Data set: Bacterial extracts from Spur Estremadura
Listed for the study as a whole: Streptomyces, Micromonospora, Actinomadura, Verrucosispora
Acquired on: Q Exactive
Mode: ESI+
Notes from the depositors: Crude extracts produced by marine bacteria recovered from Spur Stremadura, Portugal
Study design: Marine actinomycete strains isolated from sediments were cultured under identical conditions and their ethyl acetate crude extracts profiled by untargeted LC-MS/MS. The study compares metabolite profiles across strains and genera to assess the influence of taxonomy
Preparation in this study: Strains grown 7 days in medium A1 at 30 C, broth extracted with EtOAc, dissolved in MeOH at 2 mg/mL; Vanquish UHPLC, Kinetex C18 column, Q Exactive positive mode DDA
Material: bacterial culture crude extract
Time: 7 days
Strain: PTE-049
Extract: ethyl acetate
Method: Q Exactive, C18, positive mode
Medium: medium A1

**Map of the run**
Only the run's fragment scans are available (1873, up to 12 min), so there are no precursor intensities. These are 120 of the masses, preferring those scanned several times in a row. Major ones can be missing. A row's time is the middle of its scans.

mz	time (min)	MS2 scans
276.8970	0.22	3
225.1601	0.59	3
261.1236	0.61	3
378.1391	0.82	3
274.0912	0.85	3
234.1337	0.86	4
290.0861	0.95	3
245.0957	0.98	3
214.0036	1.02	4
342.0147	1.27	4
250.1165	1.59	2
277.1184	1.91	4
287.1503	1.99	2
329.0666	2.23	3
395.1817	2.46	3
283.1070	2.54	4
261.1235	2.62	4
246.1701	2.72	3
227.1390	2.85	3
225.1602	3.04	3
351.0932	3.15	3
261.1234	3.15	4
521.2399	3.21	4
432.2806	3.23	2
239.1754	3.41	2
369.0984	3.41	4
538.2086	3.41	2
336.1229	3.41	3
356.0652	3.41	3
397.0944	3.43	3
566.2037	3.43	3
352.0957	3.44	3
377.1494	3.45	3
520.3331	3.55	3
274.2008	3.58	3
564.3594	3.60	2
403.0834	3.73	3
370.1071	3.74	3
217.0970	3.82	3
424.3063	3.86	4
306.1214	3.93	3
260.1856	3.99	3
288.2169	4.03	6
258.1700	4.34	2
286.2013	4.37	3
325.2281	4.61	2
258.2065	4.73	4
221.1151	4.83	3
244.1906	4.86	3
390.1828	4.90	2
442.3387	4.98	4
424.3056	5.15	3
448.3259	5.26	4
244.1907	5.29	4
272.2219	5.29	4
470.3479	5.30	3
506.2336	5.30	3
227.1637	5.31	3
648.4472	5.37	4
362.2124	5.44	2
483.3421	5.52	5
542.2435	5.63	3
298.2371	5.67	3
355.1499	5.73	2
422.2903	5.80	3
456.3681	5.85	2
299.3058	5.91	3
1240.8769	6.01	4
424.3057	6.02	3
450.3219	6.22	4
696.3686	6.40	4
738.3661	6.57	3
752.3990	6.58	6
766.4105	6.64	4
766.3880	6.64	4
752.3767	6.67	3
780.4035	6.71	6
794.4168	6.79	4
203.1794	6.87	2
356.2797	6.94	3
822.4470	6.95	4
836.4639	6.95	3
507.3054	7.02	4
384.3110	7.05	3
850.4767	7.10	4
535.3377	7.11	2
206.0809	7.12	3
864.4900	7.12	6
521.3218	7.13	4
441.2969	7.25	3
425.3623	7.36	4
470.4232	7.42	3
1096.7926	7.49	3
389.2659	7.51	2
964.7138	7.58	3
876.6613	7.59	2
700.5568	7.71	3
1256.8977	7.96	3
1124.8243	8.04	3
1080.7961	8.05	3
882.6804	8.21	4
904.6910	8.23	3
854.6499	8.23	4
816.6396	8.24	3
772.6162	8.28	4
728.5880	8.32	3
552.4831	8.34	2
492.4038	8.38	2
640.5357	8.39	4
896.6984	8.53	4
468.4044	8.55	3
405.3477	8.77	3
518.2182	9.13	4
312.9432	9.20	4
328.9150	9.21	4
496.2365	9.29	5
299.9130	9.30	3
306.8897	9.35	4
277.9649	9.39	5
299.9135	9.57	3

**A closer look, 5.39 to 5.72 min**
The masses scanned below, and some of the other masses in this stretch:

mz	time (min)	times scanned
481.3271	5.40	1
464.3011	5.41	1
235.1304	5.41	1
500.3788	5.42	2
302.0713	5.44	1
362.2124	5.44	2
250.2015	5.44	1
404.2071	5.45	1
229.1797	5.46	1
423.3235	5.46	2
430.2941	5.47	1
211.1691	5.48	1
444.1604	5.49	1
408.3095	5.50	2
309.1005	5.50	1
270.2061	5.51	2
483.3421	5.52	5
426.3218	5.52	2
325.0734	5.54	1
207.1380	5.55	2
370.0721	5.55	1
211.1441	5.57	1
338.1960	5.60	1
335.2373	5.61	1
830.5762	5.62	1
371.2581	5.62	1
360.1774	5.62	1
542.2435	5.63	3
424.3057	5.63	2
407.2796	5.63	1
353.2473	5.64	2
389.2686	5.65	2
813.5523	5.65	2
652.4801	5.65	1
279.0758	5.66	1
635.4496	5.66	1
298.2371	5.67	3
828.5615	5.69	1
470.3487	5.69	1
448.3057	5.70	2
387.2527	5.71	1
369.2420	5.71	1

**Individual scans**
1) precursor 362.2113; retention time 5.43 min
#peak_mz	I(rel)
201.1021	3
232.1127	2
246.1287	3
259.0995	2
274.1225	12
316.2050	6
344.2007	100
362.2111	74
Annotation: Tentative composition C24H28NO2+.
Assigned peaks: 274.1225 C19H16NO+; 316.2050 C23H26N+; 344.2007 C24H26NO+; 362.2111 C24H28NO2+ precursor

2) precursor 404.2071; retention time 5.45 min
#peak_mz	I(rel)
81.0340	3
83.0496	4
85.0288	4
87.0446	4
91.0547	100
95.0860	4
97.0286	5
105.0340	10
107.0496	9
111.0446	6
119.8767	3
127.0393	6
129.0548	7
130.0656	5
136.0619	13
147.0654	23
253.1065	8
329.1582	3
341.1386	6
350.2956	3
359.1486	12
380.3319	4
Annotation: Composition C22H30NO6+; not identified further.
Assigned peaks: 91.0547 C7H7+; 97.0286 C5H5O2+; 105.0340 C7H5O+; 107.0496 C7H7O+; 111.0446 C6H7O2+; 127.0393 C6H7O3+; 129.0548 C6H9O3+; 147.0654 C6H11O4+; 253.1065 C13H17O5+; 341.1386 C20H21O5+; 359.1486 C20H23O6+

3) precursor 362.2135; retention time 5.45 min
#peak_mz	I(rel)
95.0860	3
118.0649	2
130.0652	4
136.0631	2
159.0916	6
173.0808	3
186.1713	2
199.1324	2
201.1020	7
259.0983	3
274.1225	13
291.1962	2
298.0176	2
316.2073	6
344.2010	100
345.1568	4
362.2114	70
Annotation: Tentative composition C24H28NO2+.
Assigned peaks: 274.1225 C19H16NO+; 316.2073 C23H26N+; 344.2010 C24H26NO+; 362.2114 C24H28NO2+ precursor

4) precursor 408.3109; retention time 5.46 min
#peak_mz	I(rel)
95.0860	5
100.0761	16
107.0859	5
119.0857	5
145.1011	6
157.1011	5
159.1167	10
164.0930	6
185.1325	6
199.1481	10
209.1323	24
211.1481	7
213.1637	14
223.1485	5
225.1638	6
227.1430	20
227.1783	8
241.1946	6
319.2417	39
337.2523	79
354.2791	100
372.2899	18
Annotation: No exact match. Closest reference: glycocholic acid, CC(CCC(=O)NCC(=O)O)C1CCC2C3C(O)CC4CC(O)CCC4(C)C3CC(O)C12C ([M+H]+ 466.3163), shifted by -58.0055 (-C2H2O2). Formula C24H41NO4, [M+H]+. The link is tentative.
Assigned peaks: 100.0761 C5H10NO+; 107.0859 C8H11+; 119.0857 C9H11+; 145.1011 C11H13+; 157.1011 C12H13+; 159.1167 C12H15+; 185.1325 C14H17+; 199.1481 C15H19+; 209.1323 C16H17+; 211.1481 C16H19+; 213.1637 C16H21+; 223.1485 C17H19+; 319.2417 C24H31+; 337.2523 C24H33O+; 354.2791 C24H36NO+; 372.2899 C24H38NO2+

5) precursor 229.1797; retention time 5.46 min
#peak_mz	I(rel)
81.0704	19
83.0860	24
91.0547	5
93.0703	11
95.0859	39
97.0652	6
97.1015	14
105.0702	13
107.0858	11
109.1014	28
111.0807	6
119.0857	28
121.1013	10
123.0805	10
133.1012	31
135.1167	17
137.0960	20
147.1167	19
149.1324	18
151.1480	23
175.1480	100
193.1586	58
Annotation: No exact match. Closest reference: 3-hydroxylauric acid, CCCCCCCCCC(O)CC(=O)O ([M+H]+ 217.1798), shifted by +12.0000 (+C). So [M+H]+ of C13H24O3. The scaffold is a hypothesis.
Assigned peaks: 81.0704 C6H9+; 83.0860 C6H11+; 91.0547 C7H7+; 93.0703 C7H9+; 95.0859 C7H11+; 97.0652 C6H9O+; 97.1015 C7H13+; 105.0702 C8H9+; 107.0858 C8H11+; 109.1014 C8H13+; 111.0807 C7H11O+; 119.0857 C9H11+; 121.1013 C9H13+; 123.0805 C8H11O+; 133.1012 C10H13+; 135.1167 C10H15+; 147.1167 C11H15+; 149.1324 C11H17+; 151.1480 C11H19+; 175.1480 C13H19+; 193.1586 C13H21O+

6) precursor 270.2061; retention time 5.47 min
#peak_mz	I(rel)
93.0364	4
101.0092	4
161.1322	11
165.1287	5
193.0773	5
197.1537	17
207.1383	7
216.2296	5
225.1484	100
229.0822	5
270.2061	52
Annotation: Composition C15H28NO3+; not identified further.
Assigned peaks: 161.1322 C12H17+; 197.1537 C12H21O2+; 207.1383 C13H19O2+; 225.1484 C13H21O3+; 270.2061 C15H28NO3+ precursor

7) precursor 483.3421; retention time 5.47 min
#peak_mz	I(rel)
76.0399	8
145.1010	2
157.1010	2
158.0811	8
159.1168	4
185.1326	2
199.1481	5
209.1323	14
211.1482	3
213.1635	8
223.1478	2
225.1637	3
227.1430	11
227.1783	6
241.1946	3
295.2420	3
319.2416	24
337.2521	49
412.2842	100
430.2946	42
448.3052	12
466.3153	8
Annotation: Tentative: glycocholic acid (C26H43NO6, [M+NH4]+), CC(CCC(=O)NCC(=O)O)C1CCC2C3C(O)CC4CC(O)CCC4(C)C3CC(O)C12C, or a close isomer.
Assigned peaks: 76.0399 C2H6NO2+; 145.1010 C11H13+; 157.1010 C12H13+; 158.0811 C7H12NO3+; 159.1168 C12H15+; 185.1326 C14H17+; 199.1481 C15H19+; 209.1323 C16H17+; 211.1482 C16H19+; 213.1635 C16H21+; 223.1478 C17H19+; 225.1637 C17H21+; 227.1430 C16H19O+; 241.1946 C18H25+; 319.2416 C24H31+; 337.2521 C24H33O+; 412.2842 C26H38NO3+; 430.2946 C26H40NO4+

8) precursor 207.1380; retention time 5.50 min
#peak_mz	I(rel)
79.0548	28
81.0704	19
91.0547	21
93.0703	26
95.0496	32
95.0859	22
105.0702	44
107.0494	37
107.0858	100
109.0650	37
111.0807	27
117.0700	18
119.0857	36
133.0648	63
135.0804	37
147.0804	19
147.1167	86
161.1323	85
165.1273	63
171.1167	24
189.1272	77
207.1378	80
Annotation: Composition C13H19O2+; not identified further.
Assigned peaks: 79.0548 C6H7+; 81.0704 C6H9+; 91.0547 C7H7+; 93.0703 C7H9+; 95.0496 C6H7O+; 95.0859 C7H11+; 105.0702 C8H9+; 107.0494 C7H7O+; 107.0858 C8H11+; 109.0650 C7H9O+; 111.0807 C7H11O+; 117.0700 C9H9+; 119.0857 C9H11+; 133.0648 C9H9O+; 135.0804 C9H11O+; 147.0804 C10H11O+; 147.1167 C11H15+; 161.1323 C12H17+; 165.1273 C11H17O+; 171.1167 C13H15+; 189.1272 C13H17O+; 207.1378 C13H19O2+ precursor

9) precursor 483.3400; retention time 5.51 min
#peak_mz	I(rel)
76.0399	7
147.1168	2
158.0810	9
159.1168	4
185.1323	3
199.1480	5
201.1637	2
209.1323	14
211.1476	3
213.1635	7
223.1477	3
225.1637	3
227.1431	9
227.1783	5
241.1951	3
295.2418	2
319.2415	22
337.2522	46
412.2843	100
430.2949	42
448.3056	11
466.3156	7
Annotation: Level 3: C26H43NO6 | [M+NH4]+ | glycocholic acid or isomer | CC(CCC(=O)NCC(=O)O)C1CCC2C3C(O)CC4CC(O)CCC4(C)C3CC(O)C12C.
Assigned peaks: 76.0399 C2H6NO2+; 147.1168 C11H15+; 158.0810 C7H12NO3+; 159.1168 C12H15+; 185.1323 C14H17+; 199.1480 C15H19+; 201.1637 C15H21+; 209.1323 C16H17+; 211.1476 C16H19+; 213.1635 C16H21+; 223.1477 C17H19+; 225.1637 C17H21+; 227.1431 C16H19O+; 241.1951 C18H25+; 319.2415 C24H31+; 337.2522 C24H33O+; 412.2843 C26H38NO3+; 430.2949 C26H40NO4+

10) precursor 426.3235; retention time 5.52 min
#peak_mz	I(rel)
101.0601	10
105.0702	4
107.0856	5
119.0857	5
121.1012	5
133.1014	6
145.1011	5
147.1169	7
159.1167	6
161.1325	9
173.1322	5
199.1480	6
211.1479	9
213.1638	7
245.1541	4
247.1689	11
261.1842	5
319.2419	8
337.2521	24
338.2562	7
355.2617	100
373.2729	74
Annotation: [M+NH4]+ of cholic acid (C24H40O5); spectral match. CC(CCC(=O)O)C1CCC2C3C(O)CC4CC(O)CCC4(C)C3CC(O)C12C.
Assigned peaks: 101.0601 C5H9O2+; 105.0702 C8H9+; 107.0856 C8H11+; 119.0857 C9H11+; 121.1012 C9H13+; 133.1014 C10H13+; 145.1011 C11H13+; 147.1169 C11H15+; 159.1167 C12H15+; 161.1325 C12H17+; 173.1322 C13H17+; 199.1480 C15H19+; 211.1479 C16H19+; 213.1638 C16H21+; 337.2521 C24H33O+; 355.2617 C24H35O2+; 373.2729 C24H37O3+

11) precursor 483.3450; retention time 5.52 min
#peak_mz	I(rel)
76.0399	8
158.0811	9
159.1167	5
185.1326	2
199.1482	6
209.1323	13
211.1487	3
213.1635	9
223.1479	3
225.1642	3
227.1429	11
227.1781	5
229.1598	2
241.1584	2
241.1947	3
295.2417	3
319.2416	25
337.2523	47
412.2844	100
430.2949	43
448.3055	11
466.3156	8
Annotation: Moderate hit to glycocholic acid, CC(CCC(=O)NCC(=O)O)C1CCC2C3C(O)CC4CC(O)CCC4(C)C3CC(O)C12C; C26H43NO6 as [M+NH4]+. The formula is firmer than the structure.
Assigned peaks: 76.0399 C2H6NO2+; 158.0811 C7H12NO3+; 159.1167 C12H15+; 185.1326 C14H17+; 199.1482 C15H19+; 209.1323 C16H17+; 211.1487 C16H19+; 213.1635 C16H21+; 223.1479 C17H19+; 225.1642 C17H21+; 227.1429 C16H19O+; 229.1598 C16H21O+; 241.1584 C17H21O+; 241.1947 C18H25+; 319.2416 C24H31+; 337.2523 C24H33O+; 412.2844 C26H38NO3+; 430.2949 C26H40NO4+

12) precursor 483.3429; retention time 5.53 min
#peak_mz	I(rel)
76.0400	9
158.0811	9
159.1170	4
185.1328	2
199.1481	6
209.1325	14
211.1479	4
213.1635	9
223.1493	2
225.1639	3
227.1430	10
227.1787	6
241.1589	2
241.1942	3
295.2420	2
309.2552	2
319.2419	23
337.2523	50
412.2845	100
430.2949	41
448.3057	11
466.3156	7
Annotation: C26H43NO6, [M+NH4]+: glycocholic acid or an isomer (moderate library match). CC(CCC(=O)NCC(=O)O)C1CCC2C3C(O)CC4CC(O)CCC4(C)C3CC(O)C12C.
Assigned peaks: 76.0400 C2H6NO2+; 158.0811 C7H12NO3+; 159.1170 C12H15+; 185.1328 C14H17+; 199.1481 C15H19+; 209.1325 C16H17+; 211.1479 C16H19+; 213.1635 C16H21+; 223.1493 C17H19+; 225.1639 C17H21+; 227.1430 C16H19O+; 227.1787 C17H23+; 241.1589 C17H21O+; 241.1942 C18H25+; 309.2552 C18H33N2O2+; 319.2419 C24H31+; 337.2523 C24H33O+; 412.2845 C26H38NO3+; 430.2949 C26H40NO4+

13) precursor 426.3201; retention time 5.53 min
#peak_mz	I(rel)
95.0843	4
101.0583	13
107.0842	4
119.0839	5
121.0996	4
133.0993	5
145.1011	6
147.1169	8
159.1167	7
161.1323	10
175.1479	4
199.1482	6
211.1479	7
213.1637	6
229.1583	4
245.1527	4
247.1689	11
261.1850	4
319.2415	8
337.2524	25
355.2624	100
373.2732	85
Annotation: C24H40O5, seen as [M+NH4]+. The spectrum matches cholic acid, CC(CCC(=O)O)C1CCC2C3C(O)CC4CC(O)CCC4(C)C3CC(O)C12C (MSI level 2). Regioisomers cannot be ruled out by MS2.
Assigned peaks: 145.1011 C11H13+; 147.1169 C11H15+; 159.1167 C12H15+; 161.1323 C12H17+; 175.1479 C13H19+; 199.1482 C15H19+; 211.1479 C16H19+; 213.1637 C16H21+; 337.2524 C24H33O+; 355.2624 C24H35O2+; 373.2732 C24H37O3+

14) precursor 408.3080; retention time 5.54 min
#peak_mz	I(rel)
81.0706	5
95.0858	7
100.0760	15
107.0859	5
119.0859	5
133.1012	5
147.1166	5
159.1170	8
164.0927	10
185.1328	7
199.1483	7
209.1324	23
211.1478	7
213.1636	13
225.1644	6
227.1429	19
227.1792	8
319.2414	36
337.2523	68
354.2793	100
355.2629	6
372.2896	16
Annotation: C24H42NO4+; most likely C24H41NO4 as [M+H]+. No structure assigned.
Assigned peaks: 81.0706 C6H9+; 95.0858 C7H11+; 100.0760 C5H10NO+; 107.0859 C8H11+; 119.0859 C9H11+; 133.1012 C10H13+; 147.1166 C11H15+; 159.1170 C12H15+; 164.0927 C6H14NO4+; 185.1328 C14H17+; 199.1483 C15H19+; 209.1324 C16H17+; 211.1478 C16H19+; 213.1636 C16H21+; 319.2414 C24H31+; 337.2523 C24H33O+; 354.2793 C24H36NO+; 355.2629 C24H35O2+; 372.2896 C24H38NO2+
Candidates, with the chance of each: CC(CCC(N)=O)C1CCC2C3C(O)CC4CC(O)CCC4(C)C3CC(O)C12C as [M+H]+: 0.47; CC(CCC(=O)O)C1CCC2C3C(O)CC4CC(N)CCC4(C)C3CC(O)C12C as [M+H]+: 0.05; Apocholic acid, CC(CCC(=O)O)C1CCC2=C3CCC4CC(O)CCC4(C)C3CC(O)C21C as [M+NH4]+: 0.04; other: 0.44

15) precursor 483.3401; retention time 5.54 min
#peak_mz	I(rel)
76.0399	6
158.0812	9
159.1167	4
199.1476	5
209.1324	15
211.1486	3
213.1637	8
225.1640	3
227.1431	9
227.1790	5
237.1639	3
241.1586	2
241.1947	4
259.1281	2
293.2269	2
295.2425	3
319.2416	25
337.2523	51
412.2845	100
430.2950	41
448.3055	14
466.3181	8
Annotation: Formula C26H43NO6, ion [M+NH4]+. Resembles glycocholic acid (CC(CCC(=O)NCC(=O)O)C1CCC2C3C(O)CC4CC(O)CCC4(C)C3CC(O)C12C) but not peak for peak; possibly an isomer.
Assigned peaks: 76.0399 C2H6NO2+; 158.0812 C7H12NO3+; 159.1167 C12H15+; 199.1476 C15H19+; 209.1324 C16H17+; 211.1486 C16H19+; 213.1637 C16H21+; 225.1640 C17H21+; 227.1431 C16H19O+; 227.1790 C17H23+; 237.1639 C18H21+; 241.1586 C17H21O+; 241.1947 C18H25+; 319.2416 C24H31+; 337.2523 C24H33O+; 412.2845 C26H38NO3+; 430.2950 C26H40NO4+

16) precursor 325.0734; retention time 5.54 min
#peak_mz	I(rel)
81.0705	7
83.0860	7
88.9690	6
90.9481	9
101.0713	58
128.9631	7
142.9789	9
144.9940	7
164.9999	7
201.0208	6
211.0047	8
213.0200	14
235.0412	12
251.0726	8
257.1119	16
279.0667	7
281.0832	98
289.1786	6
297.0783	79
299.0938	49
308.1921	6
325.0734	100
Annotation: Probably not a sample metabolite as such: iron adduct ion, FeC14H21O5+.

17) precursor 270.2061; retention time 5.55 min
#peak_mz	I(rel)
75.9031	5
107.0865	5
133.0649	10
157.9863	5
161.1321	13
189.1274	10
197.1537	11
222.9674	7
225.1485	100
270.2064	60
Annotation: Composition C15H28NO3+; not identified further.
Assigned peaks: 107.0865 C8H11+; 133.0649 C9H9O+; 161.1321 C12H17+; 189.1274 C13H17O+; 197.1537 C12H21O2+; 225.1485 C13H21O3+; 270.2064 C15H28NO3+ precursor

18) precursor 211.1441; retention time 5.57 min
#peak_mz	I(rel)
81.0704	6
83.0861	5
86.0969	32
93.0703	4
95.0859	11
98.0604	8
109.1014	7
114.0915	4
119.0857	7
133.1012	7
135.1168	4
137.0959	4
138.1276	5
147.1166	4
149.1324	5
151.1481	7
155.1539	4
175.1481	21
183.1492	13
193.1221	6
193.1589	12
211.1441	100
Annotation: C11H19N2O2+; most likely C11H18N2O2 as [M+H]+. No structure assigned.
Assigned peaks: 81.0704 C6H9+; 83.0861 C6H11+; 86.0969 C5H12N+; 93.0703 C7H9+; 95.0859 C7H11+; 98.0604 C5H8NO+; 109.1014 C8H13+; 114.0915 C6H12NO+; 119.0857 C9H11+; 133.1012 C10H13+; 135.1168 C10H15+; 137.0959 C9H13O+; 138.1276 C9H16N+; 155.1539 C9H19N2+; 183.1492 C10H19N2O+; 211.1441 C11H19N2O2+ precursor
Candidates for C11H18N2O2 [M+H]+, with the chance of each: Cyclo(proline-leucine), CC(C)CC1NC(=O)C2CCCN2C1=O: 0.17; other: 0.83

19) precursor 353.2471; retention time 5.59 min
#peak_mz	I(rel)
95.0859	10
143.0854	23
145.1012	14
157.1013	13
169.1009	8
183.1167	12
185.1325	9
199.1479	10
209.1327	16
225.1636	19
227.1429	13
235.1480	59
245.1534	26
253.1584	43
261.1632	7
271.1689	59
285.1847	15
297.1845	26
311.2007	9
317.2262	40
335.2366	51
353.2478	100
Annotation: Composition C24H33O2+; not identified further.
Assigned peaks: 95.0859 C7H11+; 143.0854 C11H11+; 145.1012 C11H13+; 157.1013 C12H13+; 169.1009 C13H13+; 183.1167 C14H15+; 185.1325 C14H17+; 199.1479 C15H19+; 209.1327 C16H17+; 225.1636 C17H21+; 227.1429 C16H19O+; 235.1480 C18H19+; 245.1534 C16H21O2+; 253.1584 C18H21O+; 271.1689 C18H23O2+; 285.1847 C19H25O2+; 297.1845 C20H25O2+; 311.2007 C21H27O2+; 317.2262 C24H29+; 335.2366 C24H31O+; 353.2478 C24H33O2+ precursor

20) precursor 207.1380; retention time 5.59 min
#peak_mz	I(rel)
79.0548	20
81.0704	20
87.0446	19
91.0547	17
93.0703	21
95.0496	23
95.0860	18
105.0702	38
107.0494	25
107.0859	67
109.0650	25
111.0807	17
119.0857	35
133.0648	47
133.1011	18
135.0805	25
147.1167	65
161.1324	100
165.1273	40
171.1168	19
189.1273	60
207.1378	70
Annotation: Composition C13H19O2+; not identified further.
Assigned peaks: 79.0548 C6H7+; 81.0704 C6H9+; 87.0446 C4H7O2+; 91.0547 C7H7+; 93.0703 C7H9+; 95.0496 C6H7O+; 95.0860 C7H11+; 105.0702 C8H9+; 107.0494 C7H7O+; 107.0859 C8H11+; 109.0650 C7H9O+; 111.0807 C7H11O+; 119.0857 C9H11+; 133.0648 C9H9O+; 133.1011 C10H13+; 135.0805 C9H11O+; 147.1167 C11H15+; 161.1324 C12H17+; 165.1273 C11H17O+; 171.1168 C13H15+; 189.1273 C13H17O+; 207.1378 C13H19O2+ precursor

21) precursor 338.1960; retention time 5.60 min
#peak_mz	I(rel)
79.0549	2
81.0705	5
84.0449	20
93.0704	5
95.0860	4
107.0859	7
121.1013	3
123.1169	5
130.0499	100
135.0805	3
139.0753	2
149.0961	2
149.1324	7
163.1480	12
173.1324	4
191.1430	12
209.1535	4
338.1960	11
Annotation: C18H28NO5+; most likely C18H27NO5 as [M+H]+. No structure assigned.
Assigned peaks: 81.0705 C6H9+; 84.0449 C4H6NO+; 93.0704 C7H9+; 107.0859 C8H11+; 123.1169 C9H15+; 130.0499 C5H8NO3+; 149.1324 C11H17+; 163.1480 C12H19+; 173.1324 C13H17+; 191.1430 C13H19O+; 209.1535 C13H21O2+; 338.1960 C18H28NO5+ precursor

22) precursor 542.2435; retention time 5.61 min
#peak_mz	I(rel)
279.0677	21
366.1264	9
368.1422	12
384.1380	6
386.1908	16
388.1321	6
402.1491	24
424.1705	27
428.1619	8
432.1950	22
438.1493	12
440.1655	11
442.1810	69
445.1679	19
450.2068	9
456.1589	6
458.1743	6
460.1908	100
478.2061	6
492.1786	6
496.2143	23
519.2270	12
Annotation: Formula candidates: C35H32N3O3+, score 0.13. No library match.

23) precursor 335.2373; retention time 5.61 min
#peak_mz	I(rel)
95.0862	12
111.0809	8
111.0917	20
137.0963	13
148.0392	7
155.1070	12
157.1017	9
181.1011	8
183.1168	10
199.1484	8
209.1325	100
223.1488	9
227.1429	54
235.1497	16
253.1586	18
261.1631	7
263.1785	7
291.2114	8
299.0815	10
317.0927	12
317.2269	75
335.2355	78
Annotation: Tentative composition C24H31O+. May be an in-source fragment.
Assigned peaks: 95.0862 C7H11+; 111.0809 C7H11O+; 137.0963 C9H13O+; 157.1017 C12H13+; 181.1011 C14H13+; 183.1168 C14H15+; 199.1484 C15H19+; 209.1325 C16H17+; 223.1488 C17H19+; 227.1429 C16H19O+; 253.1586 C18H21O+; 261.1631 C20H21+; 263.1785 C20H23+; 291.2114 C22H27+; 317.2269 C24H29+; 335.2355 C24H31O+ precursor

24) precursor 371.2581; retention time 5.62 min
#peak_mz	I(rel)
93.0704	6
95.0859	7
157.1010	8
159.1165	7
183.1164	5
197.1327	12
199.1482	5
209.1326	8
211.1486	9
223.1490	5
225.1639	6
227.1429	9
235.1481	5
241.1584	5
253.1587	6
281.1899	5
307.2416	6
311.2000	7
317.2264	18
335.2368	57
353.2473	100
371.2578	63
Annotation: Composition C24H35O3+; not identified further.
Assigned peaks: 93.0704 C7H9+; 95.0859 C7H11+; 157.1010 C12H13+; 159.1165 C12H15+; 183.1164 C14H15+; 197.1327 C15H17+; 199.1482 C15H19+; 209.1326 C16H17+; 211.1486 C16H19+; 223.1490 C17H19+; 225.1639 C17H21+; 227.1429 C16H19O+; 241.1584 C17H21O+; 253.1587 C18H21O+; 281.1899 C20H25O+; 307.2416 C23H31+; 311.2000 C21H27O2+; 317.2264 C24H29+; 335.2368 C24H31O+; 353.2473 C24H33O2+; 371.2578 C24H35O3+ precursor

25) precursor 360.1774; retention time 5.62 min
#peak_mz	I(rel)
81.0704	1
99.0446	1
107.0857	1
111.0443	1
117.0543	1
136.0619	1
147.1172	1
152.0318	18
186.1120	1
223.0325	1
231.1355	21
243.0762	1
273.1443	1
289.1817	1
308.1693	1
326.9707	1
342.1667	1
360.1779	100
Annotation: Appears at about the same time as scan 21, and together they fit one molecule, C18H27NO5, as [M+H]+ there and [M+Na]+ here. The ion is then C18H27NNaO5+.
Assigned peaks: 111.0443 C6H7O2+; 152.0318 C5H7NNaO3+; 231.1355 C13H20NaO2+; 360.1779 C18H27NNaO5+ precursor

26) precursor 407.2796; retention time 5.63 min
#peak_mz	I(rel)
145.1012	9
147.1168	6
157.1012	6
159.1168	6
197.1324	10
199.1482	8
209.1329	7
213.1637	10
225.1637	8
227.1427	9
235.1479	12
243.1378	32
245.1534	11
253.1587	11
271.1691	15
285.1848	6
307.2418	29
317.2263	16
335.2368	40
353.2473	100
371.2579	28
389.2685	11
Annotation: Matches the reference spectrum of 3-alpha-7-beta-12-keto. Formula C24H38O5, ion [M+H]+, structure C(=O)(O)CCC(C)C1CCC2C3C(O)CC4CC(O)CCC4(C)C3CC(=O)C12C.
Assigned peaks: 145.1012 C11H13+; 147.1168 C11H15+; 157.1012 C12H13+; 159.1168 C12H15+; 197.1324 C15H17+; 199.1482 C15H19+; 209.1329 C16H17+; 213.1637 C16H21+; 245.1534 C16H21O2+; 307.2418 C23H31+; 317.2263 C24H29+; 335.2368 C24H31O+; 353.2473 C24H33O2+; 371.2579 C24H35O3+; 389.2685 C24H37O4+

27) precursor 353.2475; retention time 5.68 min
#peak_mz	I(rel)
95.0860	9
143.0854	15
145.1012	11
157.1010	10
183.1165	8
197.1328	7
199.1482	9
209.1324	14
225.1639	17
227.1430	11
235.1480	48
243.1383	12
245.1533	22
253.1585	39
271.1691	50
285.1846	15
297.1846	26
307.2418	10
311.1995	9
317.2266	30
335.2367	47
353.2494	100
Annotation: Composition C24H33O2+; not identified further. Class: Steroids and steroid derivatives.
Assigned peaks: 95.0860 C7H11+; 143.0854 C11H11+; 145.1012 C11H13+; 157.1010 C12H13+; 183.1165 C14H15+; 197.1328 C15H17+; 199.1482 C15H19+; 209.1324 C16H17+; 225.1639 C17H21+; 227.1430 C16H19O+; 235.1480 C18H19+; 243.1383 C16H19O2+; 245.1533 C16H21O2+; 253.1585 C18H21O+; 271.1691 C18H23O2+; 285.1846 C19H25O2+; 297.1846 C20H25O2+; 307.2418 C23H31+; 311.1995 C21H27O2+; 317.2266 C24H29+; 335.2367 C24H31O+; 353.2494 C24H33O2+ precursor

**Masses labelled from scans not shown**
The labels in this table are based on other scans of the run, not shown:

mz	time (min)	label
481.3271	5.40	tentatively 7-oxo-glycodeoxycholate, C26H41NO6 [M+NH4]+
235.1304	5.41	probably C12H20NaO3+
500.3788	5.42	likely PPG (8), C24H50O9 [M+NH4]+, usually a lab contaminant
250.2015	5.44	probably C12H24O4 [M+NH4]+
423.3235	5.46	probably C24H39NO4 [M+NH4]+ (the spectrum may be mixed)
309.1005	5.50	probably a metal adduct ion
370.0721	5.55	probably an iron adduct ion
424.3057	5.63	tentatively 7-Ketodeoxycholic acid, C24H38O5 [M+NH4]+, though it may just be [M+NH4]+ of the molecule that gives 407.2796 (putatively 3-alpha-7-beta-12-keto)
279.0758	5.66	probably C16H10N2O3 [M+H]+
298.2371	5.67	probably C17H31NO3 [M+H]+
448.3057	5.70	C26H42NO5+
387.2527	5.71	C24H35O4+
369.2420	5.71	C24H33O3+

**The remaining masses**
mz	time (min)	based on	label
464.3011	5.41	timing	probably [M+H]+ of the molecule that gives 481.3271 (tentatively 7-oxo-glycodeoxycholate)
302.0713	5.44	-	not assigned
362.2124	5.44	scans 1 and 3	tentatively C24H28NO2+
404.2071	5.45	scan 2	C22H30NO6+
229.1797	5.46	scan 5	probably C13H24O3 [M+H]+
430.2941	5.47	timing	probably [M+H-2H2O]+ of the molecule that gives 483.3421 (tentatively glycocholic acid or an isomer)
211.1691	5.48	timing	probably [M+H-H2O]+ of the molecule that gives 229.1797 (C13H24O3)
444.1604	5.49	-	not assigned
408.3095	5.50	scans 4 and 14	probably C24H41NO4 [M+H]+
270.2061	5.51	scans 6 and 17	C15H28NO3+
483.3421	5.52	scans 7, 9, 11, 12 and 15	tentatively glycocholic acid or an isomer, C26H43NO6 [M+NH4]+
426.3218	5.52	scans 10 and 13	putatively cholic acid, C24H40O5 [M+NH4]+
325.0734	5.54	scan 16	probably an iron adduct ion
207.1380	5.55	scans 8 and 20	C13H19O2+
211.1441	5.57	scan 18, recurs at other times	probably C11H18N2O2 [M+H]+ (perhaps background, or a peak's tail)
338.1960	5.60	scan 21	probably C18H27NO5 [M+H]+
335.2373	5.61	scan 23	tentatively C24H31O+
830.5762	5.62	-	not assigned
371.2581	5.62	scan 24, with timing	probably [M+H-2H2O]+ of the molecule that gives 407.2796 (putatively 3-alpha-7-beta-12-keto)
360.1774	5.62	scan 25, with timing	probably [M+Na]+ of the molecule that gives 338.1960 (C18H27NO5)
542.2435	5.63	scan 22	not assigned
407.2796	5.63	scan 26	putatively 3-alpha-7-beta-12-keto, C24H38O5 [M+H]+
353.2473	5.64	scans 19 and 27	C24H33O2+
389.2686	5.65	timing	probably [M+H-H2O]+ of the molecule that gives 407.2796 (putatively 3-alpha-7-beta-12-keto)
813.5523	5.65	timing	probably [2M+H]+ of the molecule that gives 407.2796 (putatively 3-alpha-7-beta-12-keto)
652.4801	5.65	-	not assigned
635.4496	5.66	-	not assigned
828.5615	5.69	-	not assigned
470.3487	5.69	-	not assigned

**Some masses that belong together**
- At 5.40 min, 2 masses probably come from one molecule, tentatively 7-oxo-glycodeoxycholate (C26H41NO6): 481.3271 [M+NH4]+ and 464.3011 [M+H]+.
- At 5.46 min, 2 masses probably come from one molecule, C13H24O3: 229.1797 [M+H]+ and 211.1691 [M+H-H2O]+.
- At 5.52 min, 2 masses probably come from one molecule, tentatively glycocholic acid or an isomer (C26H43NO6): 483.3421 [M+NH4]+ and 430.2941 [M+H-2H2O]+.
- At 5.60 min, 2 masses probably come from one molecule, C18H27NO5: 338.1960 [M+H]+ and 360.1774 [M+Na]+.
- At 5.63 min, 4 masses probably come from one molecule, putatively 3-alpha-7-beta-12-keto (C24H38O5): 407.2796 [M+H]+, 389.2686 [M+H-H2O]+, 371.2581 [M+H-2H2O]+ and 813.5523 [2M+H]+.